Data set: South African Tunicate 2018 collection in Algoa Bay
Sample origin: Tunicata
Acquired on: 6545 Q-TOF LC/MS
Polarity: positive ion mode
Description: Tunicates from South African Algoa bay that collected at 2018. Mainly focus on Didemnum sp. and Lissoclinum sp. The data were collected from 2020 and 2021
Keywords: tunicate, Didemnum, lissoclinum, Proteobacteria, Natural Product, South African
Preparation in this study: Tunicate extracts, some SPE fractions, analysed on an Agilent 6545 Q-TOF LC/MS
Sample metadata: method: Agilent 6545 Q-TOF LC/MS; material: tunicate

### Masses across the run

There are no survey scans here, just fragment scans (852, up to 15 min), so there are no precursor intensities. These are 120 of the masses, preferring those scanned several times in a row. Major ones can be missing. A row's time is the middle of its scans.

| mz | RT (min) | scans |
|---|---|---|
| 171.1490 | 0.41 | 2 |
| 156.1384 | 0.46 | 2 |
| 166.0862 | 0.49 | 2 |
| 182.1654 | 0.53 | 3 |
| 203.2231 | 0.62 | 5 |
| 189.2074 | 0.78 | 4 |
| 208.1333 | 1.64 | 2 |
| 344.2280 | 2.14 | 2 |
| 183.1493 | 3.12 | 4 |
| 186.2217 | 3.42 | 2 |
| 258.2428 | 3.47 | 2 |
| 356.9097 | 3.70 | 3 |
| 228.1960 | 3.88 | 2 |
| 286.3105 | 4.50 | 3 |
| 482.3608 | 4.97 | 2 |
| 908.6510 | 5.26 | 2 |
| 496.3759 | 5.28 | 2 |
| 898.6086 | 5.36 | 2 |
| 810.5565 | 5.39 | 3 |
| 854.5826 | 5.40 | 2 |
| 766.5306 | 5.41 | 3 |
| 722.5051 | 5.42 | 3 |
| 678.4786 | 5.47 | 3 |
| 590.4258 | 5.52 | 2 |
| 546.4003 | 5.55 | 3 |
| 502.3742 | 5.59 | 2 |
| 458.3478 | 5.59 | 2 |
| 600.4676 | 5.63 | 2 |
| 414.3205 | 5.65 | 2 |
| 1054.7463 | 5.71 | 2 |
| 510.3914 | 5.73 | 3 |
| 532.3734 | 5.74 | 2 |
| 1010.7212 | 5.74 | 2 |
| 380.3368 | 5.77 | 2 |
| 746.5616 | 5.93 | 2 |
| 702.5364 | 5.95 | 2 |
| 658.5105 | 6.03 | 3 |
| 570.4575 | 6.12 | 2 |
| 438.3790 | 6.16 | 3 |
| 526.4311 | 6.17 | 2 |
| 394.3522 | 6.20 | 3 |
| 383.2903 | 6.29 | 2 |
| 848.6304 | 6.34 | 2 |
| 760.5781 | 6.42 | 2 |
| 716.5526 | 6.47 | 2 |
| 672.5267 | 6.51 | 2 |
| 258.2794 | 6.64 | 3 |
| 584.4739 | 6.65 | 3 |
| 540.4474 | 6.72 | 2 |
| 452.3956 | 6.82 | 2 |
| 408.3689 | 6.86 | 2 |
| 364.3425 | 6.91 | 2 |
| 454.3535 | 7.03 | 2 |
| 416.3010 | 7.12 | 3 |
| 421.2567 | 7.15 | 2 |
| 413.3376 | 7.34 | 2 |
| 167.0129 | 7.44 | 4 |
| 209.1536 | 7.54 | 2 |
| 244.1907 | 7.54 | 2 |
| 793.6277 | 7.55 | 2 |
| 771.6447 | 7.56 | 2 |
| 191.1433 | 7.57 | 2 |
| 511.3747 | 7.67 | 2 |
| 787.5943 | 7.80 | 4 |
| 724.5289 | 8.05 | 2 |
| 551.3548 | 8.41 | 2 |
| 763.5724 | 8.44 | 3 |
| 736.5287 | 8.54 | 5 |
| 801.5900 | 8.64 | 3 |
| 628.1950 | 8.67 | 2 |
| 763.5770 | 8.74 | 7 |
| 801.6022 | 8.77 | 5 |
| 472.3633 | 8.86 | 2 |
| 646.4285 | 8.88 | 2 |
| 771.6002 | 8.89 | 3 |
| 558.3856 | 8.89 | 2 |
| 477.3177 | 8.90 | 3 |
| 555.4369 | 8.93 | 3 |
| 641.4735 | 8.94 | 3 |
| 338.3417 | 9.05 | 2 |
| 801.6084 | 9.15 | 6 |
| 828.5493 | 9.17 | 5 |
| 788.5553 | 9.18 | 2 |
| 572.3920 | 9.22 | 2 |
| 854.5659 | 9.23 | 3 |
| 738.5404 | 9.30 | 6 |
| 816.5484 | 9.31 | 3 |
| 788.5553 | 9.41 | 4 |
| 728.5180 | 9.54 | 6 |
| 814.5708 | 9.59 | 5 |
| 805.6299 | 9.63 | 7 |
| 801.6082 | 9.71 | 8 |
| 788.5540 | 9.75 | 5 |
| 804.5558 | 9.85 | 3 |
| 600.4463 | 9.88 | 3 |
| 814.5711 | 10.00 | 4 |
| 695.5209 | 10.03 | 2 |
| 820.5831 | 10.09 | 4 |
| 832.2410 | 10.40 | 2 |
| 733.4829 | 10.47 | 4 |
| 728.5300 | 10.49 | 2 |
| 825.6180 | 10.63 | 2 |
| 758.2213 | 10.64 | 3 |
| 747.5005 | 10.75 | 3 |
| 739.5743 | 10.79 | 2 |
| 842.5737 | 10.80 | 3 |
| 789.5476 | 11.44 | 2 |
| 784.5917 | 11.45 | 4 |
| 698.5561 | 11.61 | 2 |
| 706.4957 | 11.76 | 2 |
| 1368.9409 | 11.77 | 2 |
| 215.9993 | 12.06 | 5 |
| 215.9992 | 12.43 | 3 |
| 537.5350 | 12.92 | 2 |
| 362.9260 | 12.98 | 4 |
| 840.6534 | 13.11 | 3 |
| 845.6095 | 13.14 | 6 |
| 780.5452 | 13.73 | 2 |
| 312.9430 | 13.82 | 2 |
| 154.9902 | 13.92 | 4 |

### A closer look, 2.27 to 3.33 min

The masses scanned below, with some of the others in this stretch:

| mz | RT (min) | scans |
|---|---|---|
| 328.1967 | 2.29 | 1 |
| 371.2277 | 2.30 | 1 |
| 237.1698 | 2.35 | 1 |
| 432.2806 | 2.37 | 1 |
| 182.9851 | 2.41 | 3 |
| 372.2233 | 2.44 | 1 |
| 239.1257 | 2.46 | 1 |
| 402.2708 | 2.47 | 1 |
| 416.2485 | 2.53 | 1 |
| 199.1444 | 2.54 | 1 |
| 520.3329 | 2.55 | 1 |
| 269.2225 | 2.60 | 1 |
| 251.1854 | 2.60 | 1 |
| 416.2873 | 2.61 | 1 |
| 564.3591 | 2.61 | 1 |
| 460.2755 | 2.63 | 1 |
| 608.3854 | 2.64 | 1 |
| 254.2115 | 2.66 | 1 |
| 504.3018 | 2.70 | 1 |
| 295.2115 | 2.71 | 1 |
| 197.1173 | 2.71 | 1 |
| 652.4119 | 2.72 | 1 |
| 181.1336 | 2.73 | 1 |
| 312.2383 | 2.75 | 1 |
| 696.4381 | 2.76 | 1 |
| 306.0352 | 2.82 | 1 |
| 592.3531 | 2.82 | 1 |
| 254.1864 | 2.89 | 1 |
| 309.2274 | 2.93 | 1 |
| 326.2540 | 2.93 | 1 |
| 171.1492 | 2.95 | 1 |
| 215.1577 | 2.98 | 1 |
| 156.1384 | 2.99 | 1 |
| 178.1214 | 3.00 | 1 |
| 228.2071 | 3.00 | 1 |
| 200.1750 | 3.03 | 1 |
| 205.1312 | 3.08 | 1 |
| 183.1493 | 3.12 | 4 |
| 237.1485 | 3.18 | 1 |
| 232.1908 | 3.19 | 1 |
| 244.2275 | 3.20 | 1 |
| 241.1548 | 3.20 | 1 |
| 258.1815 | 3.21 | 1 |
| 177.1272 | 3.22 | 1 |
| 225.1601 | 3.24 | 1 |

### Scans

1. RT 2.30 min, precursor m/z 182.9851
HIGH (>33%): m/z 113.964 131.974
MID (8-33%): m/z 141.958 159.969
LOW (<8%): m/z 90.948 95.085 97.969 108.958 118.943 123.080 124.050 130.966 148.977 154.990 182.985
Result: Reads as inorganic or metal-containing ion. (p = 0.80)

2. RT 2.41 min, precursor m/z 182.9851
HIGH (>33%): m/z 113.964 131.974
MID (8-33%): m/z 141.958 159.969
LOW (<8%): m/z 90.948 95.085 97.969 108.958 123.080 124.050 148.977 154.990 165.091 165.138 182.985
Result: Reads as inorganic or metal-containing ion. (p = 0.80)

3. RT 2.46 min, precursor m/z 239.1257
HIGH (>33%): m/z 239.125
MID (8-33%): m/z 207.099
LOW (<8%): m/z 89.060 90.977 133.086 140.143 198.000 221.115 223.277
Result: Best ion formula, uncertain: C11H20NaO4+. (p = 0.83).
Assigned peaks: 239.125 C11H20NaO4+ precursor; 221.115 C11H18NaO3+; 207.099 C10H16NaO3+; 133.086 C6H13O3+; 89.060 C4H9O2+

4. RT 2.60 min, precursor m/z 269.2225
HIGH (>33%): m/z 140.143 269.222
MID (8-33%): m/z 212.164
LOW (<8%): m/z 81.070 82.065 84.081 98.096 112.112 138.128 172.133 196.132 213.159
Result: Composition C15H29N2O2+; not identified further. (p = 0.99).
Assigned peaks: 269.222 C15H29N2O2+ precursor; 213.159 C11H21N2O2+; 212.164 C12H22NO2+; 140.143 C9H18N+; 112.112 C7H14N+; 98.096 C6H12N+; 82.065 C5H8N+

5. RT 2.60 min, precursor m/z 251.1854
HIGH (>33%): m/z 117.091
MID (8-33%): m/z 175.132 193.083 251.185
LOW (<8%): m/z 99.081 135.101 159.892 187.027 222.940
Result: Ion C12H27O5+, likely [M+H]+ of C12H26O5; structure open. (p = 0.98).
Structure candidates for C12H26O5 [M+H]+, most likely first: CC(O)COCC(C)OC(C)COCC(C)O, p=29%; Tetrapropylene glycol, CC(O)COC(C)COC(C)COC(C)CO, p=18%; CC(O)COC(C)COCC(C)OCC(C)O, p=17%; 1-[2-[2-(2-hydroxypropoxy)propoxy]propoxy]propan-2-ol, CC(O)COCC(C)OCC(C)OCC(C)O, p=9%; 3-[3-[3-(3-hydroxypropoxy)propoxy]propoxy]propan-1-ol, OCCCOCCCOCCCOCCCO, p=9%; other, p=18%
Assigned peaks: 251.185 C12H27O5+ precursor; 175.132 C9H19O3+; 117.091 C6H13O2+; 99.081 C6H11O+

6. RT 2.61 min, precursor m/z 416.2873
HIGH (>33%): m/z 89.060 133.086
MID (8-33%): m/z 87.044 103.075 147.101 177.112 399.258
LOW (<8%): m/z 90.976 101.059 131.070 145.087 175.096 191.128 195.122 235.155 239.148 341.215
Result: Ion C18H42NO9+, likely [M+NH4]+ of C18H38O9; structure open. (p = 0.99). Likely class: Organooxygen compounds.
Structure candidates for C18H38O9 [M+NH4]+, most likely first: CC(O)COC(C)COCCOCCOCCOCCOCCOCCO (in silico), p=13%; COCCOCCOCCOCCOCCOCCOCCOCCCO, p=5%; COCCOCCOCCOCCOCCOCCOCCOCCOC, p=5%; CC(CO)OCC(C)OCCOCCOCCOCCOCCOCCO (in silico), p=3%; other, p=74%
Assigned peaks: 399.258 C18H39O9+; 191.128 C9H19O4+; 177.112 C8H17O4+; 147.101 C7H15O3+; 133.086 C6H13O3+; 131.070 C6H11O3+; 103.075 C5H11O2+; 89.060 C4H9O2+; 87.044 C4H7O2+

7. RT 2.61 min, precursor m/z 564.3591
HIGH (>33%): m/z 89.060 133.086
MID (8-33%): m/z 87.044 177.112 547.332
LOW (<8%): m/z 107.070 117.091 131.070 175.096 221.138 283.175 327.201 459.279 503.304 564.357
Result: dodecaethylene glycol, C24H50O13, [M+NH4]+, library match (level 2). SMILES OCCOCCOCCOCCOCCOCCOCCOCCOCCOCCOCCOCCO.
Assigned peaks: 564.357 C24H54NO13+ precursor; 547.332 C24H51O13+; 503.304 C22H47O12+ (piece *OCCOCCOCCOCCOCCOCCOCCOCCOCCOCCOCCO); 221.138 C10H21O5+ (piece *CCOCCOCCOCCOCCO); 177.112 C8H17O4+ (piece *CCOCCOCCOCCO); 175.096 C8H15O4+; 133.086 C6H13O3+ (piece *CCOCCOCCO); 131.070 C6H11O3+; 117.091 C6H13O2+; 89.060 C4H9O2+ (piece *CCOCCO); 87.044 C4H7O2+

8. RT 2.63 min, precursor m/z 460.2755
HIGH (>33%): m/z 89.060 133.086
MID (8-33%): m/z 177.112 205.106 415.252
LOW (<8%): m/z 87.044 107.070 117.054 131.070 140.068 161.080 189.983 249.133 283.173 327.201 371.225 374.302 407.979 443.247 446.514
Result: Ion C19H42NO11+, likely [M+NH4]+ of C19H38O11; structure open. (p = 0.94).
Structure candidates for C19H38O11 [M+NH4]+, most likely first: O=COCCOCCOCCOCCOCCOCCOCCOCCOCCO (in silico), p=18%; O=C(O)CCOCCOCCOCCOCCOCCOCCOCCOCCO, p=12%; other, p=70%
Assigned peaks: 443.247 C19H39O11+; 415.252 C18H39O10+; 205.106 C9H17O5+; 177.112 C8H17O4+; 133.086 C6H13O3+; 117.054 C5H9O3+; 89.060 C4H9O2+

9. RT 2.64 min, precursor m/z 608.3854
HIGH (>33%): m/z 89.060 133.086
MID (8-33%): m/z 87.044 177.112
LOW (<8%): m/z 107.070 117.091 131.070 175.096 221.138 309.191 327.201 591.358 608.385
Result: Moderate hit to HO-PEG13-OH, OCCOCCOCCOCCOCCOCCOCCOCCOCCOCCOCCOCCOCCO; C26H54O14 as [M+NH4]+. The formula is firmer than the structure.
Assigned peaks: 608.385 C26H58NO14+ precursor; 309.191 C14H29O7+; 221.138 C10H21O5+; 177.112 C8H17O4+; 133.086 C6H13O3+; 117.091 C6H13O2+; 89.060 C4H9O2+; 87.044 C4H7O2+

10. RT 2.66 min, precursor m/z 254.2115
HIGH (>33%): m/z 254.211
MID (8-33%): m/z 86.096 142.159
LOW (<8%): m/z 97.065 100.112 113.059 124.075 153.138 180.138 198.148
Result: Composition C15H28NO2+; not identified further. (p = 0.99).
Assigned peaks: 254.211 C15H28NO2+ precursor; 198.148 C11H20NO2+; 180.138 C11H18NO+; 142.159 C9H20N+; 124.075 C7H10NO+; 100.112 C6H14N+; 86.096 C5H12N+

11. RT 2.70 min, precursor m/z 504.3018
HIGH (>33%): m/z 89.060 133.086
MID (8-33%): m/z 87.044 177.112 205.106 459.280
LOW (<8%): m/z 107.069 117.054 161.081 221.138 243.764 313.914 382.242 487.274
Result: Ion C21H46NO12+, likely [M+NH4]+ of C21H42O12; structure open. (p = 0.98).
Structure candidates for C21H42O12 [M+NH4]+, most likely first: O=C(O)CCOCCOCCOCCOCCOCCOCCOCCOCCOCCO, p=15%; COC(=O)COCCOCCOCCOCCOCCOCCOCCOCCOCCO, p=7%; other, p=78%
Assigned peaks: 487.274 C21H43O12+; 459.280 C20H43O11+; 221.138 C10H21O5+; 205.106 C9H17O5+; 177.112 C8H17O4+; 161.081 C7H13O4+; 133.086 C6H13O3+; 117.054 C5H9O3+; 89.060 C4H9O2+; 87.044 C4H7O2+

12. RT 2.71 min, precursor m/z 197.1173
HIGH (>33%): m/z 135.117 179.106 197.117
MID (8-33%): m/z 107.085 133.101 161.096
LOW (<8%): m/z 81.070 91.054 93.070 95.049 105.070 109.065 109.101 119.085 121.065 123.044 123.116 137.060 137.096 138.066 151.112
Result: Loliolide, C11H16O3, [M+H]+, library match (level 2). SMILES CC1(C)CC(O)CC2(C)OC(=O)C=C12.
Assigned peaks: 197.117 C11H17O3+ precursor; 179.106 C11H15O2+; 161.096 C11H13O+; 151.112 C10H15O+; 137.096 C9H13O+; 137.060 C8H9O2+; 135.117 C10H15+; 133.101 C10H13+; 123.116 C9H15+; 123.044 C7H7O2+; 121.065 C8H9O+; 119.085 C9H11+; 109.101 C8H13+; 109.065 C7H9O+; 107.085 C8H11+; 105.070 C8H9+; 95.049 C6H7O+; 93.070 C7H9+; 91.054 C7H7+; 81.070 C6H9+

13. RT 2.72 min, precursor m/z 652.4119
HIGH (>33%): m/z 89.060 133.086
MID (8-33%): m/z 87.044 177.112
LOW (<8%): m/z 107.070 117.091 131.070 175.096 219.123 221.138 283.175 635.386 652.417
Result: Tentative: HO-PEG14-OH (C28H58O15, [M+NH4]+), OCCOCCOCCOCCOCCOCCOCCOCCOCCOCCOCCOCCOCCOCCO, or a close isomer.
Assigned peaks: 652.417 C28H62NO15+ precursor; 635.386 C28H59O15+; 221.138 C10H21O5+; 177.112 C8H17O4+; 175.096 C8H15O4+; 133.086 C6H13O3+; 131.070 C6H11O3+; 117.091 C6H13O2+; 89.060 C4H9O2+; 87.044 C4H7O2+

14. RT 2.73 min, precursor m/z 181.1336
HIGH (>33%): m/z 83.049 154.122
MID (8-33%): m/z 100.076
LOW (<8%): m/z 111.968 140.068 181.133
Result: Composition C10H17N2O+; not identified further. (p = 1.00).
Structure candidates for C10H16N2O [M+H]+, most likely first: CC(C)C(C#N)NC(=O)C1(C)CC1, p=13%; N-[(1S)-1-cyano-2-methylpropyl]-2-methylbut-2-enamide, CC=C(C)C(=O)NC(C#N)C(C)C, p=3%; other, p=84%
Assigned peaks: 181.133 C10H17N2O+ precursor; 154.122 C9H16NO+; 100.076 C5H10NO+; 83.049 C5H7O+

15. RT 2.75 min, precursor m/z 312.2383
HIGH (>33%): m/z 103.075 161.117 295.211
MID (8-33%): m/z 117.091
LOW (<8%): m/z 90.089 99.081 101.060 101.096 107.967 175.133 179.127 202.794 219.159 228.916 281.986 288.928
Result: Ion C14H34NO6+, likely [M+NH4]+ of C14H30O6; structure open. (p = 0.98). Likely class: Organooxygen compounds.
Structure candidates for C14H30O6 [M+NH4]+, most likely first: OCCCOCCCOCCCOCCOCCCO (in silico), p=10%; OCCCOCCCOCCCOCCCOCCO (in silico), p=3%; other, p=87%
Assigned peaks: 295.211 C14H31O6+; 219.159 C11H23O4+; 179.127 C8H19O4+; 161.117 C8H17O3+; 117.091 C6H13O2+; 103.075 C5H11O2+; 101.060 C5H9O2+

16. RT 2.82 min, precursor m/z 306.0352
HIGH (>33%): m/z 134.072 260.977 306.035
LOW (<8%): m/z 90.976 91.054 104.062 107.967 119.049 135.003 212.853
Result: Neutral losses: C2H7N to 260.977. Formula candidates: C15H13ClNO2S+ 0.65. Top candidate: [M+H]+ of C15H12ClNO2S. Under C15H13ClNO2S+: fragment formulas: 260.977 C13H6ClO2S+, 107.967 C2H3ClNS+.

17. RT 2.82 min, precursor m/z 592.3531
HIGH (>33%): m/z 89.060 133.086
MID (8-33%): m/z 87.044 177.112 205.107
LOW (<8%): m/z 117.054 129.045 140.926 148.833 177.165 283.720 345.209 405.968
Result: Ion C25H54NO14+, likely [M+NH4]+ of C25H50O14; structure open. (p = 0.84). Likely class: Carboxylic acids and derivatives.
Structure candidates for C25H50O14 [M+NH4]+, most likely first: O=C(O)CCOCCOCCOCCOCCOCCOCCOCCOCCOCCOCCOCCO, p=13%; O=COCCOCCOCCOCCOCCOCCOCCOCCOCCOCCOCCOCCO (in silico), p=12%; COC(=O)COCCOCCOCCOCCOCCOCCOCCOCCOCCOCCOCCO, p=9%; other, p=66%
Assigned peaks: 205.107 C9H17O5+; 177.112 C8H17O4+; 133.086 C6H13O3+; 117.054 C5H9O3+; 89.060 C4H9O2+; 87.044 C4H7O2+

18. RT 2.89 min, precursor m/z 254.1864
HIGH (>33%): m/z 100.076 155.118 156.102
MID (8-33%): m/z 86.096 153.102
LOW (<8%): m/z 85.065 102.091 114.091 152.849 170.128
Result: Best ion formula, uncertain: C13H24N3O2+. A better scan would help confirm this. (p = 0.85).
Assigned peaks: 170.128 C8H16N3O+; 156.102 C8H14NO2+; 155.118 C8H15N2O+; 153.102 C8H13N2O+; 114.091 C6H12NO+; 102.091 C5H12NO+; 100.076 C5H10NO+; 86.096 C5H12N+; 85.065 C5H9O+

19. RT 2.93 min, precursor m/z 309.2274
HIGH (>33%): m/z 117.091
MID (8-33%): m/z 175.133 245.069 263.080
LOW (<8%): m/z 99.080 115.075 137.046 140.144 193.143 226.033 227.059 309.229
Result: Ion C15H33O6+, likely [M+H]+ of C15H32O6; structure open. (p = 0.96).
Structure candidates for C15H32O6 [M+H]+, most likely first: PPG (5), CC(O)COC(C)COC(C)COC(C)COC(C)CO, p=19%; OCCCOCCCOCCCOCCCOCCCO, p=10%; CC(O)COCC(C)OC(C)COCC(C)OC(C)CO, p=8%; CC(O)COC(C)COCC(C)OCC(C)OCC(C)O, p=5%; CC(O)COCC(C)OCC(C)OCC(C)OCC(C)O (in silico), p=3%; other, p=55%
Assigned peaks: 309.229 C15H33O6+ precursor; 175.133 C9H19O3+; 117.091 C6H13O2+; 99.080 C6H11O+

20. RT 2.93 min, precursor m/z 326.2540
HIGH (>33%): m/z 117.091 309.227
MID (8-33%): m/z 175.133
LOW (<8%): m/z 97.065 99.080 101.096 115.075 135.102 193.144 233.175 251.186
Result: Elutes with scan 19, and together they fit one molecule, C15H32O6, as [M+H]+ there and [M+NH4]+ here. Tentatively PPG (5), CC(O)COC(C)COC(C)COC(C)COC(C)CO or a related isomer (C15H32O6, [M+NH4]+). (p = 0.57). Likely class: Organooxygen compounds.
Structure candidates for C15H32O6 [M+NH4]+, most likely first: PPG (5), CC(O)COC(C)COC(C)COC(C)COC(C)CO, p=33%; OCCCOCCCOCCCOCCCOCCCO, p=22%; CC(O)COCC(C)OCC(C)OCC(C)OCC(C)O (in silico), p=6%; CC(O)COC(C)COCC(C)OCC(C)OCC(C)O, p=4%; CC(O)COCC(C)OC(C)COCC(C)OC(C)CO, p=3%; other, p=32%
Assigned peaks: 309.227 C15H33O6+; 233.175 C12H25O4+; 193.144 C9H21O4+; 175.133 C9H19O3+; 117.091 C6H13O2+; 115.075 C6H11O2+; 99.080 C6H11O+

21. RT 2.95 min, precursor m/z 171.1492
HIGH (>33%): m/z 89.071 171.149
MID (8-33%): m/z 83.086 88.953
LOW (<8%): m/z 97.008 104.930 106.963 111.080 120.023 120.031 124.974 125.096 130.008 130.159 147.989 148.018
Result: Best ion formula, uncertain: C9H19N2O+. The call may need more than this one scan. (p = 0.78).
Structure candidates for C9H18N2O [M+H]+, most likely first: 2-amino-N-cyclohexylpropanamide, CC(N)C(=O)NC1CCCCC1, p=6%; 2-(methylamino)-N-(1-methylcyclopentyl)acetamide, CNCC(=O)NC1(C)CCCC1, p=3%; 1-Cyclohexyl-3-ethylurea, CCNC(=O)NC1CCCCC1, p=3%; other, p=88%
Assigned peaks: 171.149 C9H19N2O+ precursor; 89.071 C3H9N2O+; 83.086 C6H11+

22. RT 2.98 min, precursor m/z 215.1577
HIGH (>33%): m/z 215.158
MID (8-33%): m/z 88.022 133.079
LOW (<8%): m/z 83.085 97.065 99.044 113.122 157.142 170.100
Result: Ion C11H23N2S+, likely [M+H]+ of C11H22N2S; structure open. (p = 0.93).
Structure candidates for C11H22N2S [M+H]+, most likely first: CCN(C(=S)N(C)C)C1CCCCC1 (in silico), p=15%; other, p=85%
Assigned peaks: 215.158 C11H23N2S+ precursor; 170.100 C9H16NS+; 133.079 C5H13N2S+; 88.022 C3H6NS+; 83.085 C6H11+

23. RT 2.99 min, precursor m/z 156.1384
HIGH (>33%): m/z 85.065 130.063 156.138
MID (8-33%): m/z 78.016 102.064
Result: Composition C9H18NO+; not identified further.

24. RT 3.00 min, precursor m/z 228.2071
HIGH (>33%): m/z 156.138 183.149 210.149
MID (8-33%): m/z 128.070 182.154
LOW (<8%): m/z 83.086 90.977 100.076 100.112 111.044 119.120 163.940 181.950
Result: Best ion formula, uncertain: C12H26N3O+. The call may need more than this one scan. (p = 0.71).
Assigned peaks: 183.149 C10H19N2O+; 182.154 C11H20NO+; 156.138 C9H18NO+; 100.076 C5H10NO+

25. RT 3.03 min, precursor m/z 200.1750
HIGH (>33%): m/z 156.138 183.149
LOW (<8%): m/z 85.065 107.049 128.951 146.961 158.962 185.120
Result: Composition C10H22N3O+; not identified further. (p = 0.97).
Assigned peaks: 183.149 C10H19N2O+; 156.138 C9H18NO+

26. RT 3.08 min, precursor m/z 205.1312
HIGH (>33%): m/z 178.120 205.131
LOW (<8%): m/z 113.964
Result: Ion C10H18N2NaO+, likely [M+Na]+ of C10H18N2O; structure open. This ion alone may not settle the call. (p = 0.88).
Assigned peaks: 205.131 C10H18N2NaO+ precursor; 178.120 C9H17NNaO+

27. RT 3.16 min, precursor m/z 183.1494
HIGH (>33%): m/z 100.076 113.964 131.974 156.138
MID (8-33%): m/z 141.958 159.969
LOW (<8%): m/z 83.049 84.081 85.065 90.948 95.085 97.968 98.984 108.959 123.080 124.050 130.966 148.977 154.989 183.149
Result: Comes out with scan 26, and together they fit one molecule, C10H18N2O, as [M+Na]+ there and [M+H]+ here. That would make the ion C10H19N2O+.

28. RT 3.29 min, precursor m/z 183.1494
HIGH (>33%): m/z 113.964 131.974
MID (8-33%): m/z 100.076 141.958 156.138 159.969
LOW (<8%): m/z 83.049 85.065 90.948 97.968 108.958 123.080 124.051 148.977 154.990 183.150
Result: This mass peaks at the same time as that of scan 26, and the two masses fit one molecule, C10H18N2O, as [M+Na]+ there and [M+H]+ here. The ion is then C10H19N2O+.

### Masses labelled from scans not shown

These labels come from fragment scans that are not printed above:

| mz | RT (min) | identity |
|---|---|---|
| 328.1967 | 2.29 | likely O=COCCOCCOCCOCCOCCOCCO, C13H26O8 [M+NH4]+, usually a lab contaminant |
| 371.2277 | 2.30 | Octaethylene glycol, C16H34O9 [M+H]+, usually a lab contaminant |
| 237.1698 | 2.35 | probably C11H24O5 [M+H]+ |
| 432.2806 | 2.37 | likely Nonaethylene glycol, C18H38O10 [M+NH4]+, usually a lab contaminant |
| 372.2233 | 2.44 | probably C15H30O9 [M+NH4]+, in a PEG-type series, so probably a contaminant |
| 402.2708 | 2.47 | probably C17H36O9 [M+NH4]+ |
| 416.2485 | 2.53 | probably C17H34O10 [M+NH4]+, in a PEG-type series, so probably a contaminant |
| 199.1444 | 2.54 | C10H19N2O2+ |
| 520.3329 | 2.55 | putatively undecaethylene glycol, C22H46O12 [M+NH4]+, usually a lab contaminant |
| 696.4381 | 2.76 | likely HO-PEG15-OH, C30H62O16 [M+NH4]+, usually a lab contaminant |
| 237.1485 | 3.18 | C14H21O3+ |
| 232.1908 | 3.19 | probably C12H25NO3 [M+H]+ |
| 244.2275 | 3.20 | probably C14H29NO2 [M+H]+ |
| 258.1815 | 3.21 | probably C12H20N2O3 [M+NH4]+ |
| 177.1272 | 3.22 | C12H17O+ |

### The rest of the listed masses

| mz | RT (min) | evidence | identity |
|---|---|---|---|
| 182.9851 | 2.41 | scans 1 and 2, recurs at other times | probably an inorganic or metal-containing ion (perhaps background, or a peak's tail) |
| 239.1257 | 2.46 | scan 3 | tentatively C11H20NaO4+ |
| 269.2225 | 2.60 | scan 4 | C15H29N2O2+ |
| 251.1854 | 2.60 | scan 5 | probably C12H26O5 [M+H]+ |
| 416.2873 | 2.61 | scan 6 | probably C18H38O9 [M+NH4]+ |
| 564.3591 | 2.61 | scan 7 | putatively dodecaethylene glycol, C24H50O13 [M+NH4]+, usually a lab contaminant |
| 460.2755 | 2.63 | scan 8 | probably C19H38O11 [M+NH4]+, in a PEG-type series, so probably a contaminant |
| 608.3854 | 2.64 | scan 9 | tentatively HO-PEG13-OH or an isomer, C26H54O14 [M+NH4]+, usually a lab contaminant |
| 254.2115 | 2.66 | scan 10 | C15H28NO2+ |
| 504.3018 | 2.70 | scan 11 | probably C21H42O12 [M+NH4]+, in a PEG-type series, so probably a contaminant |
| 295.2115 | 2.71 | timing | probably [M+H]+ of the molecule that gives 312.2383 (C14H30O6) |
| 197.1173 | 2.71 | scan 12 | putatively Loliolide, C11H16O3 [M+H]+ |
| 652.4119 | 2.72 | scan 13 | tentatively HO-PEG14-OH or an isomer, C28H58O15 [M+NH4]+, usually a lab contaminant |
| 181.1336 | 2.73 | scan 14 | C10H17N2O+ |
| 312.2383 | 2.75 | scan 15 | probably C14H30O6 [M+NH4]+ |
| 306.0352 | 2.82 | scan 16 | unknown |
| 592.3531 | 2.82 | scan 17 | probably C25H50O14 [M+NH4]+ |
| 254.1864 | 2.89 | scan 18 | tentatively C13H24N3O2+ |
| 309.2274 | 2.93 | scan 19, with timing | probably [M+H]+ of the molecule that gives 326.2540 (tentatively PPG (5) or an isomer), usually a lab contaminant |
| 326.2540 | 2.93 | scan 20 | tentatively PPG (5) or an isomer, C15H32O6 [M+NH4]+, usually a lab contaminant |
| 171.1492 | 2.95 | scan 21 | tentatively C9H19N2O+ |
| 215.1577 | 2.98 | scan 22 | probably C11H22N2S [M+H]+ |
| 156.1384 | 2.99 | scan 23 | probably C9H18NO+ |
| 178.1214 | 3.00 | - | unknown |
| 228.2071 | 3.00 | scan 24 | tentatively C12H26N3O+ |
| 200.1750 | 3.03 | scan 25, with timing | probably [M+NH4]+ of the molecule that gives 205.1312 (C10H18N2O) |
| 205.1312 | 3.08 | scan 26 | probably C10H18N2O [M+Na]+ |
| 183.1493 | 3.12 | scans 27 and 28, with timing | probably [M+H]+ of the molecule that gives 205.1312 (C10H18N2O) |
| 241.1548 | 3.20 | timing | probably [M+H]+ of the molecule that gives 258.1815 (C12H20N2O3) |
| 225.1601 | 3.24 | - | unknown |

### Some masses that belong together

- At 2.75 min, 2 masses probably come from one molecule, C14H30O6: 312.2383 [M+NH4]+ and 295.2115 [M+H]+.
- At 2.93 min, 2 masses probably come from one molecule, tentatively PPG (5) or an isomer (C15H32O6), usually a lab contaminant: 326.2540 [M+NH4]+ and 309.2274 [M+H]+.
- At 3.08 min, 3 masses probably come from one molecule, C10H18N2O: 205.1312 [M+Na]+, 183.1493 [M+H]+ and 200.1750 [M+NH4]+.
- At 3.21 min, 2 masses probably come from one molecule, C12H20N2O3: 258.1815 [M+NH4]+ and 241.1548 [M+H]+.